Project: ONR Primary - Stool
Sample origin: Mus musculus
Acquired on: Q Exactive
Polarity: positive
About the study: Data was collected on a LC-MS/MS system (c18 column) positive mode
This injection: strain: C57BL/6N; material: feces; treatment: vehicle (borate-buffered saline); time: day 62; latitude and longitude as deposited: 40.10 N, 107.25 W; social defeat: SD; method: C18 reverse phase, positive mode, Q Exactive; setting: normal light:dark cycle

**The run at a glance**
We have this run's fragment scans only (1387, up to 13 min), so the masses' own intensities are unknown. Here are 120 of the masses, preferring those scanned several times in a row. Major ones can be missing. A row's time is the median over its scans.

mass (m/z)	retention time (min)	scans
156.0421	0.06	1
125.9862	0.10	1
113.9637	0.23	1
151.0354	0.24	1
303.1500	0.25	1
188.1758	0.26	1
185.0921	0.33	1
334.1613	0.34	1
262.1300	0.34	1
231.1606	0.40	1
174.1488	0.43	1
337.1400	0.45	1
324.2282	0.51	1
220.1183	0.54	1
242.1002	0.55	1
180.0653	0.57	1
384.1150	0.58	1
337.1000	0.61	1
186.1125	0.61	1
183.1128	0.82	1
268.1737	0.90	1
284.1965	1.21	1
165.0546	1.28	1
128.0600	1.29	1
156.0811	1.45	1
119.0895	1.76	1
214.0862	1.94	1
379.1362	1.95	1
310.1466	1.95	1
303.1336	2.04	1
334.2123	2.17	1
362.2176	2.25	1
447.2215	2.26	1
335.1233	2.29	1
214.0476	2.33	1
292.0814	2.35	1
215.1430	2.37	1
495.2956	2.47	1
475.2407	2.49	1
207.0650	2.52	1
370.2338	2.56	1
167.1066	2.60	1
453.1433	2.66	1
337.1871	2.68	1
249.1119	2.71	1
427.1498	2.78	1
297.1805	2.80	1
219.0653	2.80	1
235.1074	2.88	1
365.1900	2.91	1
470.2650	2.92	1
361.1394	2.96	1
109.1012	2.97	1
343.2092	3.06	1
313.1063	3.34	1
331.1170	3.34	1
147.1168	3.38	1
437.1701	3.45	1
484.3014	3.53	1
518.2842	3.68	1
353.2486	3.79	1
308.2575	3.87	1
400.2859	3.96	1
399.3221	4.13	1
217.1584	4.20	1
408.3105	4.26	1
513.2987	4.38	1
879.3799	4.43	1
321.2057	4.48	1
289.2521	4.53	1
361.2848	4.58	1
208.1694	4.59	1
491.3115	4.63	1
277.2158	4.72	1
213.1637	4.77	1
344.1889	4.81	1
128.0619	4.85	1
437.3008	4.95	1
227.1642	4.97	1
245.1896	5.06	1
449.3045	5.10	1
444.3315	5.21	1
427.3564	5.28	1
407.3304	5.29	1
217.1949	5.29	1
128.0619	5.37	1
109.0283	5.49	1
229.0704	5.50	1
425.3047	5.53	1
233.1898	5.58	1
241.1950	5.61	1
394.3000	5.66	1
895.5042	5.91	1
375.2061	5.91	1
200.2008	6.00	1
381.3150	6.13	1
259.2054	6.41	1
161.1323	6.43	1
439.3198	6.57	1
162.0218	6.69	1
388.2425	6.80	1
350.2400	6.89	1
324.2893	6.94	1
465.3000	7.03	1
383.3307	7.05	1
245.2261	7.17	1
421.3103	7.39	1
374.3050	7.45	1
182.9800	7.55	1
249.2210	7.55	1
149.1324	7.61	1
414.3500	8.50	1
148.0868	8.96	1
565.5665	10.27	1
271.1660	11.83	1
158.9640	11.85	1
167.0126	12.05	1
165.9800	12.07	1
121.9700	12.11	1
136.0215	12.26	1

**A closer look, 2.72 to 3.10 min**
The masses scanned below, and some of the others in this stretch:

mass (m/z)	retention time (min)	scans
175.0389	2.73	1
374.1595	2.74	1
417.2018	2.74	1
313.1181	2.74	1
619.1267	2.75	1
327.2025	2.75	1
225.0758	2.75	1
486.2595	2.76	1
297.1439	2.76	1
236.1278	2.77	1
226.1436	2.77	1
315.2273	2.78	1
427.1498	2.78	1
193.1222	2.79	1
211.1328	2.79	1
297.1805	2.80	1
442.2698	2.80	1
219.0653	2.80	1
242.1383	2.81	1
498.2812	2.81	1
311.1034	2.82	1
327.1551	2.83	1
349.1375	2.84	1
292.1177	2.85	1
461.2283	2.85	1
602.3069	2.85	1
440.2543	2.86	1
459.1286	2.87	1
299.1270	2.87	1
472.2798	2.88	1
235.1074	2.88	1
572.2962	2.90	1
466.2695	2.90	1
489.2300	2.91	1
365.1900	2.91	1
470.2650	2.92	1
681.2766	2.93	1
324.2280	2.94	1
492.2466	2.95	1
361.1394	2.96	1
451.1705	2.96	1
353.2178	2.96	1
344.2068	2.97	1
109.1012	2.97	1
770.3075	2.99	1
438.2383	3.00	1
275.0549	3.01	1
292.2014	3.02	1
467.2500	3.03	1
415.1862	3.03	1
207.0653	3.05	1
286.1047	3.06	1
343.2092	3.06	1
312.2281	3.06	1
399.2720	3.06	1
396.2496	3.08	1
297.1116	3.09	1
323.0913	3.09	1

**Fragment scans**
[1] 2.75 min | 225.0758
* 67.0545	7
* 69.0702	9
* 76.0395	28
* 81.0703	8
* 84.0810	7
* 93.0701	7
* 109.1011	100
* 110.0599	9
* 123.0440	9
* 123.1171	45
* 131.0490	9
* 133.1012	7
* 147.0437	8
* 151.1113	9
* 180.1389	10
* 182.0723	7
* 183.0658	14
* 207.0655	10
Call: Tentative composition C11H13O5+. A better scan would help confirm this. Confidence 0.60.
Peak assignments:
- 207.0655 C11H11O4+ (H2O lost)
- 183.0658 C9H11O4+ (C2H2O lost)
- 147.0437 C9H7O2+ (C2H6O3 lost)
- 131.0490 C9H7O+ (C2H6O4 lost)
- 123.0440 C7H7O2+
- 109.1011 C8H13+
- 93.0701 C7H9+
- 81.0703 C6H9+
- 69.0702 C5H9+
- 67.0545 C5H7+

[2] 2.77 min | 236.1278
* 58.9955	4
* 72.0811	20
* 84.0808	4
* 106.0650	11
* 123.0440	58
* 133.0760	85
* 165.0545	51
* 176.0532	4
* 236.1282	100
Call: Ion C13H18NO3+, likely [M+H]+ of C13H17NO3; structure open. A better scan would help confirm this. Confidence 0.73.
Chance of each structure for C13H17NO3 [M+H]+:
- 3-(3,4-dihydroxyphenyl)-1-pyrrolidin-1-ylpropan-1-one, O=C(CCc1ccc(O)c(O)c1)N1CCCC1, p=15%
- 3-(4-hydroxyphenyl)-2-pyrrolidin-1-ylpropanoic acid, O=C(O)C(Cc1ccc(O)cc1)N1CCCC1, p=4%
- other, p=81%
Peak assignments:
- 236.1282 C13H18NO3+ precursor
- 165.0545 C9H9O3+ (C4H9N lost)
- 123.0440 C7H7O2+
- 106.0650 C7H8N+
- 84.0808 C5H10N+
- 72.0811 C4H10N+

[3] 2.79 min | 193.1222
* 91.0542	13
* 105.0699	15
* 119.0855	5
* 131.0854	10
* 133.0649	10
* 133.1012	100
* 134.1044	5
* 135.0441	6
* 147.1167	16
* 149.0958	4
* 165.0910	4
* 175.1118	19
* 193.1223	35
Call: The ion is C12H17O2+. Confidence 1.00.
Peak assignments:
- 193.1223 C12H17O2+ precursor
- 175.1118 C12H15O+ (H2O lost)
- 165.0910 C10H13O2+ (C2H4 lost)
- 149.0958 C10H13O+ (C2H4O lost)
- 147.1167 C11H15+ (CH2O2 lost)
- 135.0441 C8H7O2+ (C4H10 lost)
- 133.1012 C10H13+ (C2H4O2 lost)
- 133.0649 C9H9O+ (C3H8O lost)
- 131.0854 C10H11+ (C2H6O2 lost)
- 119.0855 C9H11+ (C3H6O2 lost)
- 105.0699 C8H9+ (C4H8O2 lost)
- 91.0542 C7H7+

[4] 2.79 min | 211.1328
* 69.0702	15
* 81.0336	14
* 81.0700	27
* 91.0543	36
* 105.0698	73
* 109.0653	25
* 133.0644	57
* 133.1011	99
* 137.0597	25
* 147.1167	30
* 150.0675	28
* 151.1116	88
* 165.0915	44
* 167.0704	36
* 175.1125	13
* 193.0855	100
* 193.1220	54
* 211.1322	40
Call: The ion is C12H19O3+. Confidence 1.00.
Peak assignments:
- 211.1322 C12H19O3+ precursor
- 193.1220 C12H17O2+ (H2O lost)
- 175.1125 C12H15O+ (2 H2O lost)
- 167.0704 C9H11O3+ (C3H8 lost)
- 165.0915 C10H13O2+ (C2H6O lost)
- 151.1116 C10H15O+ (C2H4O2 lost)
- 150.0675 C9H10O2+•
- 147.1167 C11H15+ (CH2O2 + H2O lost)
- 137.0597 C8H9O2+ (C4H10O lost)
- 133.1011 C10H13+ (C2H6O3 lost)
- 133.0644 C9H9O+
- 109.0653 C7H9O+
- 105.0698 C8H9+
- 91.0543 C7H7+
- 81.0700 C6H9+
- 81.0336 C5H5O+
- 69.0702 C5H9+

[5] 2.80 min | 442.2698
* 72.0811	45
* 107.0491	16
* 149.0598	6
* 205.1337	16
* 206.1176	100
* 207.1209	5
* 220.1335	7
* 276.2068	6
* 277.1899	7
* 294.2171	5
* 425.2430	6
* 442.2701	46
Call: Ion C25H36N3O4+, likely [M+H]+ of C25H35N3O4; structure open. Confidence 0.97. Likely class: Phenols.
Chance of each structure for C25H35N3O4 [M+H]+:
- NCCCCN(CCCNC(=O)CCc1ccc(O)cc1)C(=O)CCc1ccc(O)cc1 (in silico), p=17%
- O=C(CCc1ccc(O)cc1)NCCCCNCCCNC(=O)CCc1ccc(O)cc1 (in silico), p=3%
- other, p=80%
Peak assignments:
- 442.2701 C25H36N3O4+ precursor
- 425.2430 C25H33N2O4+ (NH3 lost)
- 294.2171 C16H28N3O2+
- 276.2068 C16H26N3O+
- 220.1335 C13H18NO2+
- 206.1176 C12H16NO2+
- 205.1337 C12H17N2O+
- 149.0598 C9H9O2+
- 107.0491 C7H7O+
- 72.0811 C4H10N+

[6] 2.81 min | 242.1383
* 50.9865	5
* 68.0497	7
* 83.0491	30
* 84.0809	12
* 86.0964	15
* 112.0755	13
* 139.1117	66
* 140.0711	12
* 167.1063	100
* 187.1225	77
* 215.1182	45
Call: Ion C12H20NO4+, likely [M+H]+ of C12H19NO4; structure open. Confidence 0.72. Likely class: Carboxylic acids and derivatives.
Peak assignments:
- 167.1063 C10H15O2+ (C2H5NO2 lost)
- 140.0711 C7H10NO2+
- 139.1117 C9H15O+
- 112.0755 C6H10NO+
- 86.0964 C5H12N+
- 84.0809 C5H10N+
- 83.0491 C5H7O+
- 68.0497 C4H6N+

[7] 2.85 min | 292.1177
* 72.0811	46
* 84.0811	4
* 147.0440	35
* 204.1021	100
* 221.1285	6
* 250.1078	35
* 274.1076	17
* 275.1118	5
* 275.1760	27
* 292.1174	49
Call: The ion is C15H18NO5+. Confidence 0.96.
Peak assignments:
- 292.1174 C15H18NO5+ precursor
- 274.1076 C15H16NO4+ (H2O lost)
- 250.1078 C13H16NO4+ (C2H2O lost)
- 204.1021 C12H14NO2+ (C3H4O3 lost)
- 147.0440 C9H7O2+
- 84.0811 C5H10N+
- 72.0811 C4H10N+

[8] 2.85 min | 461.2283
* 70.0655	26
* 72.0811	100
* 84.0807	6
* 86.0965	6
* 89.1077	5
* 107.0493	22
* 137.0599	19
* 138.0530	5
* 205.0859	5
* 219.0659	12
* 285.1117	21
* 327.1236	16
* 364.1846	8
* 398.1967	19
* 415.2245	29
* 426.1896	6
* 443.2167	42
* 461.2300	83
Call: Ion C24H33N2O7+, likely [M+H]+ of C24H32N2O7; structure open. Confidence 0.89.
Peak assignments:
- 461.2300 C24H33N2O7+ precursor
- 443.2167 C24H31N2O6+ (H2O lost)
- 426.1896 C24H28NO6+ (H2O + NH3 lost)
- 398.1967 C23H28NO5+ (CH5NO2 lost)
- 327.1236 C19H19O5+
- 285.1117 C17H17O4+
- 219.0659 C12H11O4+
- 205.0859 C12H13O3+
- 137.0599 C8H9O2+
- 107.0493 C7H7O+
- 89.1077 C4H13N2+
- 86.0965 C5H12N+
- 84.0807 C5H10N+
- 72.0811 C4H10N+
- 70.0655 C4H8N+

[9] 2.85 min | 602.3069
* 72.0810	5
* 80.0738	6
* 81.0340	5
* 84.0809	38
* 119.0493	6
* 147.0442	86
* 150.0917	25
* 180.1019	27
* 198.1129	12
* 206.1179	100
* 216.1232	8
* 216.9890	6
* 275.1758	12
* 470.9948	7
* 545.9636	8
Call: Candidate ion formulas, none certain: C31H44N3O9+, score 0.35. By mass alone: 150.0917 C9H12NO+, 84.0809 C5H10N+, 81.0340 C5H5O+, 72.0810 C4H10N+. Possible markers: 84.0809 (lysine or pipecolate immonium).

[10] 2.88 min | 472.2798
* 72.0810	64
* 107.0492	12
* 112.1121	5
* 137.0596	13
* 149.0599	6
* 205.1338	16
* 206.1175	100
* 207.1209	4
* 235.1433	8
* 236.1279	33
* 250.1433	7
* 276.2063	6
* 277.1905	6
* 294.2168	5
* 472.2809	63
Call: Ion C26H38N3O5+, likely [M+H]+ of C26H37N3O5; structure open. Confidence 0.94. Likely class: Phenols.
Chance of each structure for C26H37N3O5 [M+H]+:
- COc1cc(CCC(=O)NCCCN(CCCCN)C(=O)CCc2ccc(O)cc2)ccc1O (in silico), p=12%
- COc1cc(CCC(=O)N(CCCCN)CCCNC(=O)CCc2ccc(O)cc2)ccc1O (in silico), p=5%
- other, p=83%
Peak assignments:
- 472.2809 C26H38N3O5+ precursor
- 294.2168 C16H28N3O2+
- 277.1905 C16H25N2O2+
- 276.2063 C16H26N3O+
- 250.1433 C14H20NO3+
- 236.1279 C13H18NO3+
- 235.1433 C13H19N2O2+
- 206.1175 C12H16NO2+
- 205.1338 C12H17N2O+
- 149.0599 C9H9O2+
- 137.0596 C8H9O2+
- 112.1121 C7H14N+
- 107.0492 C7H7O+
- 72.0810 C4H10N+

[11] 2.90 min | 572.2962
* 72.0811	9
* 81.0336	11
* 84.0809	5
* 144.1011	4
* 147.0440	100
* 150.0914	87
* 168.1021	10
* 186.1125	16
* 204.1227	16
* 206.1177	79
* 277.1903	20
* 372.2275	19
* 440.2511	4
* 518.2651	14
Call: Candidate ion formulas, none certain: C30H42N3O8+, score 0.36. Neutral losses: 3 H2O to 518.2651. By mass alone: 168.1021 C9H14NO2+, 150.0914 C9H12NO+, 84.0809 C5H10N+, 81.0336 C5H5O+, 72.0811 C4H10N+.

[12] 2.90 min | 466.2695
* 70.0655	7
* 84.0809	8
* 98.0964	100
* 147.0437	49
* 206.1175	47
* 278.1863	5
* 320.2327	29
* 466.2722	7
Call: Ion C27H36N3O4+, likely [M+H]+ of C27H35N3O4; structure open. Confidence 0.71.
Chance of each structure for C27H35N3O4 [M+H]+:
- Cc1ccccc1-c1cnc2c(c1)C(=O)N(C(C)CO)CC(C)C(CN(C)C(=O)CC1CC1)O2, p=17%
- other, p=83%
Peak assignments:
- 466.2722 C27H36N3O4+ precursor
- 320.2327 C18H30N3O2+
- 278.1863 C15H24N3O2+
- 206.1175 C12H16NO2+
- 147.0437 C9H7O2+
- 98.0964 C6H12N+
- 84.0809 C5H10N+
- 70.0655 C4H8N+

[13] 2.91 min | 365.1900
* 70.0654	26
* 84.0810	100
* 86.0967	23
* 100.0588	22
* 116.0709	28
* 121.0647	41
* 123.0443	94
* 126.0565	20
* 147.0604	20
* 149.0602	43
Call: By mass alone: 123.0443 C7H7O2+, 121.0647 C8H9O+, 116.0709 C5H10NO2+, 86.0967 C5H12N+, 84.0810 C5H10N+, 70.0654 C4H8N+. Possible markers: 86.0967 (leucine or isoleucine immonium), 84.0810 (lysine or pipecolate immonium), 70.0654 (proline immonium).

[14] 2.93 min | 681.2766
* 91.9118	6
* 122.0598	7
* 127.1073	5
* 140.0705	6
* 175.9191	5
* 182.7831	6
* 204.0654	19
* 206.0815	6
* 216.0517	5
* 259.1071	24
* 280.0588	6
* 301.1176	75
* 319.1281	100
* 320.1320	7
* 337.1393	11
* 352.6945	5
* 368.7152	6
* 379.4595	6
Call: By mass alone: 140.0705 C7H10NO2+, 122.0598 C7H8NO+.

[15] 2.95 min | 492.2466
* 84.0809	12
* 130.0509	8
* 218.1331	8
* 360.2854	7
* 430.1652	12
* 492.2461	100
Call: The ion is C26H35N3NaO5+. This ion alone may not settle the call.

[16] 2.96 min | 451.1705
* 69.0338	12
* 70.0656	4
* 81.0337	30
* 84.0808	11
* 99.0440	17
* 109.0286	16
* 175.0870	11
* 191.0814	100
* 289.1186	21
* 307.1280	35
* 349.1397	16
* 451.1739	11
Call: Candidate ion formulas, none certain: C21H27N2O9+, score 0.62. If right, neutral C21H26N2O9, [M+H]+. Under C21H27N2O9+: assigned ions: 349.1397 C17H21N2O6+, 307.1280 C15H19N2O5+, 289.1186 C15H17N2O4+, 191.0814 C10H11N2O2+, 175.0870 C10H11N2O+, 109.0286 C6H5O2+, 99.0440 C5H7O2+, 84.0808 C5H10N+, 81.0337 C5H5O+, 70.0656 C4H8N+, 69.0338 C4H5O+. Neutral losses: C6H10O5 to 289.1186.

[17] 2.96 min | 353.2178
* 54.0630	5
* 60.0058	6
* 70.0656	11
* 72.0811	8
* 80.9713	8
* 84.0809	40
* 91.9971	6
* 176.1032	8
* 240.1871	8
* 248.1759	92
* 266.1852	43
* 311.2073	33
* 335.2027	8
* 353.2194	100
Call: Tentative composition C17H29N4O4+. Confidence 0.74.
Peak assignments:
- 353.2194 C17H29N4O4+ precursor
- 311.2073 C15H27N4O3+ (C2H2O lost)
- 248.1759 C14H22N3O+
- 176.1032 C6H14N3O3+
- 91.9971 CH2NO4+
- 84.0809 C5H10N+
- 72.0811 C4H10N+
- 70.0656 C4H8N+

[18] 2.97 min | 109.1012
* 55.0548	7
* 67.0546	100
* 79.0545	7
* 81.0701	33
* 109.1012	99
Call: The ion is C8H13+. Confidence 1.00.
Peak assignments:
- 109.1012 C8H13+ precursor
- 81.0701 C6H9+ (C2H4 lost)
- 79.0545 C6H7+ (C2H6 lost)
- 67.0546 C5H7+ (C3H6 lost)
- 55.0548 C4H7+ (C4H6 lost)

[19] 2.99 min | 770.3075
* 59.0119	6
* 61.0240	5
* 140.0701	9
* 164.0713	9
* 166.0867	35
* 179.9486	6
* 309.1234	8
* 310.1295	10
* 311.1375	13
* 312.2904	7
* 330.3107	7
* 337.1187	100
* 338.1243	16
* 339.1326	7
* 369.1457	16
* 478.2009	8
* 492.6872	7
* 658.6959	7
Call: By mass alone: 166.0867 C9H12NO2+.

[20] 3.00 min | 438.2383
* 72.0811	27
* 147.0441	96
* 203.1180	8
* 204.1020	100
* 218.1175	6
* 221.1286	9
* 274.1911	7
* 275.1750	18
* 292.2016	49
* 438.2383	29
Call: C25H31N3O4, [M+H]+: Dicoumaroyl Spermidine or an isomer (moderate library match). O=C(C=Cc1ccc(O)cc1)NCCCCNCCCNC(=O)C=Cc1ccc(O)cc1. Compound class: Benzene and substituted derivatives.
Peak assignments:
- 438.2383 C25H32N3O4+ precursor
- 292.2016 C16H26N3O2+
- 275.1750 C16H23N2O2+
- 274.1911 C16H24N3O+
- 221.1286 C12H17N2O2+
- 204.1020 C12H14NO2+
- 203.1180 C12H15N2O+
- 147.0441 C9H7O2+
- 72.0811 C4H10N+

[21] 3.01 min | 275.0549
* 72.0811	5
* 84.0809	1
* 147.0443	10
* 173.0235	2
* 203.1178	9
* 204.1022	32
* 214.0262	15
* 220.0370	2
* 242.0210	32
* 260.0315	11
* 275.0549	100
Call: Tentative composition C14H11O6+. Confidence 0.74.
Chance of each structure for C14H10O6 [M+H]+:
- COc1cc(=O)c2c(C)cc(=O)c3c(O)oc(O)c1c23, p=10%
- COc1cc(O)c2c(c1O)C(=O)c1oc(C)cc1C2=O, p=6%
- 1,3,5-trihydroxy-2-methoxyxanthone, COc1c(O)cc2oc3c(O)cccc3c(=O)c2c1O, p=4%
- other, p=80%
Peak assignments:
- 275.0549 C14H11O6+ precursor
- 260.0315 C13H8O6+•
- 147.0443 C9H7O2+

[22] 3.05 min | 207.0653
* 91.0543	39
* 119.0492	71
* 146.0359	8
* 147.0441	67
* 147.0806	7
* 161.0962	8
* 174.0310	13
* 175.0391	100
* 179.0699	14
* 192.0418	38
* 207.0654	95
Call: [M+H-H2O]+ of Sinapic acid (C11H12O5); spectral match. COc1cc(C=CC(=O)O)cc(OC)c1O. Compound class: Phenylpropanoids and polyketides / Cinnamic acids and derivatives.
Peak assignments:
- 207.0654 C11H11O4+ precursor
- 192.0418 C10H8O4+•
- 179.0699 C10H11O3+ (CO lost)
- 175.0391 C10H7O3+ (CH4O lost)
- 174.0310 C10H6O3+•
- 147.0441 C9H7O2+ coumaroyl acylium
- 119.0492 C8H7O+ (C3H4O3 lost)
- 91.0543 C7H7+ benzyl/tropylium

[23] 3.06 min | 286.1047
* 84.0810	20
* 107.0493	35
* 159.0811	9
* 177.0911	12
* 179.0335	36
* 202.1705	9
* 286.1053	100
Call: Tentative composition C14H17NNaO4+. Confidence 0.68.
Peak assignments:
- 286.1053 C14H17NNaO4+ precursor
- 179.0335 C9H7O4+
- 177.0911 C11H13O2+
- 159.0811 C11H11O+
- 107.0493 C7H7O+
- 84.0810 C5H10N+

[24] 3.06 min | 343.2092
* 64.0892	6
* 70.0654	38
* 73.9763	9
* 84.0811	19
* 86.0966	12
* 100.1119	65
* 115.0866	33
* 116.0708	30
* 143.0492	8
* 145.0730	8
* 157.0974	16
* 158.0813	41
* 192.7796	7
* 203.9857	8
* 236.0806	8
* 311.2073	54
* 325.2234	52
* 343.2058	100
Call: By mass alone: 157.0974 C7H13N2O2+, 116.0708 C5H10NO2+, 115.0866 C5H11N2O+, 100.1119 C6H14N+, 86.0966 C5H12N+, 84.0811 C5H10N+, 70.0654 C4H8N+. Possible markers: 86.0966 (leucine or isoleucine immonium), 84.0811 (lysine or pipecolate immonium), 70.0654 (proline immonium).

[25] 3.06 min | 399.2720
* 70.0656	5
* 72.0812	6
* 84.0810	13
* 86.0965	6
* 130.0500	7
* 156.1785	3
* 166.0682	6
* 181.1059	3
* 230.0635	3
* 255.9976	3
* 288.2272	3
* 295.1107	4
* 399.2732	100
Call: By mass alone: 130.0500 C5H8NO3+, 86.0965 C5H12N+, 84.0810 C5H10N+, 72.0812 C4H10N+, 70.0656 C4H8N+. Possible markers: 86.0965 (leucine or isoleucine immonium), 84.0810 (lysine or pipecolate immonium), 70.0656 (proline immonium).

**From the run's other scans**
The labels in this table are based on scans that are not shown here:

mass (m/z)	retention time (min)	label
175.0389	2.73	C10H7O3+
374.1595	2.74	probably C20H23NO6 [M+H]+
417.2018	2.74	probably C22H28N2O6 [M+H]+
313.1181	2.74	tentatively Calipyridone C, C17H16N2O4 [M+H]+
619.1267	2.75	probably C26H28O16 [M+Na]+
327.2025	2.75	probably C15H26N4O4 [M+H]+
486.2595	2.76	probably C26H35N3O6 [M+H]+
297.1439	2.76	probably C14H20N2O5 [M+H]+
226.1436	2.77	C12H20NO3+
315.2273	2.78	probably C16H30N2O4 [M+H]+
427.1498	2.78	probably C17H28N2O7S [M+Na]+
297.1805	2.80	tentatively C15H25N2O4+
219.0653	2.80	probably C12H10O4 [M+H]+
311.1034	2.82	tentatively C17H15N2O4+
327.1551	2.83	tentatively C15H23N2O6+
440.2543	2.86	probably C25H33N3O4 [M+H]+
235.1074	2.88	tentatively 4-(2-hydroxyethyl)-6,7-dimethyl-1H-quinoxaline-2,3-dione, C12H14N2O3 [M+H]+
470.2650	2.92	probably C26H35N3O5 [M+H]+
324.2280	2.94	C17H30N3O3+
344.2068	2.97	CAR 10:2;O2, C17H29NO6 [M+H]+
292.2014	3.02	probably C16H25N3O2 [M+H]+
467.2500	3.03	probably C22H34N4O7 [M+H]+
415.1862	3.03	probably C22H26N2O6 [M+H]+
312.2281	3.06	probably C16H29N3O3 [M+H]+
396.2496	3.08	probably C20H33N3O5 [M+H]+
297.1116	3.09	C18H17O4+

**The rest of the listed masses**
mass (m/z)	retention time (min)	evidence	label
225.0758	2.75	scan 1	tentatively C11H13O5+
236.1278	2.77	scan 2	probably C13H17NO3 [M+H]+
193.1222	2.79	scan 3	C12H17O2+
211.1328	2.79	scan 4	C12H19O3+
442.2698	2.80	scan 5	probably C25H35N3O4 [M+H]+
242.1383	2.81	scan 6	probably C12H19NO4 [M+H]+
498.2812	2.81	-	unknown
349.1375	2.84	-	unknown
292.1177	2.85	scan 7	C15H18NO5+
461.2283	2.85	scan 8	probably C24H32N2O7 [M+H]+
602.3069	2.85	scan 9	unknown
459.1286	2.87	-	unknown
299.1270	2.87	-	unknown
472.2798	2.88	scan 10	probably C26H37N3O5 [M+H]+
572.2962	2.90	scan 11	unknown
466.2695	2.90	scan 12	probably C27H35N3O4 [M+H]+
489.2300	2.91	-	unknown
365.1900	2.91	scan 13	unknown
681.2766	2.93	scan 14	unknown
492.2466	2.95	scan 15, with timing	probably [M+Na]+ of the molecule that gives 470.2650 (C26H35N3O5)
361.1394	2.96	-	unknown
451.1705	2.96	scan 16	unknown
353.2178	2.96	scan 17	tentatively C17H29N4O4+
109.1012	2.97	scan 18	C8H13+
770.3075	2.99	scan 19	unknown
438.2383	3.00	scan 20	tentatively Dicoumaroyl Spermidine or an isomer, C25H31N3O4 [M+H]+
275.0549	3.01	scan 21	tentatively C14H11O6+
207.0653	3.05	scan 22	putatively Sinapic acid, C11H12O5 [M+H-H2O]+
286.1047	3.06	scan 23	tentatively C14H17NNaO4+
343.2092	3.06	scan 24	unknown
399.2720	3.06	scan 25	unknown
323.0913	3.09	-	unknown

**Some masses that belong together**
- At 2.92 min, 2 masses probably come from one molecule, C26H35N3O5: 470.2650 [M+H]+ and 492.2466 [M+Na]+.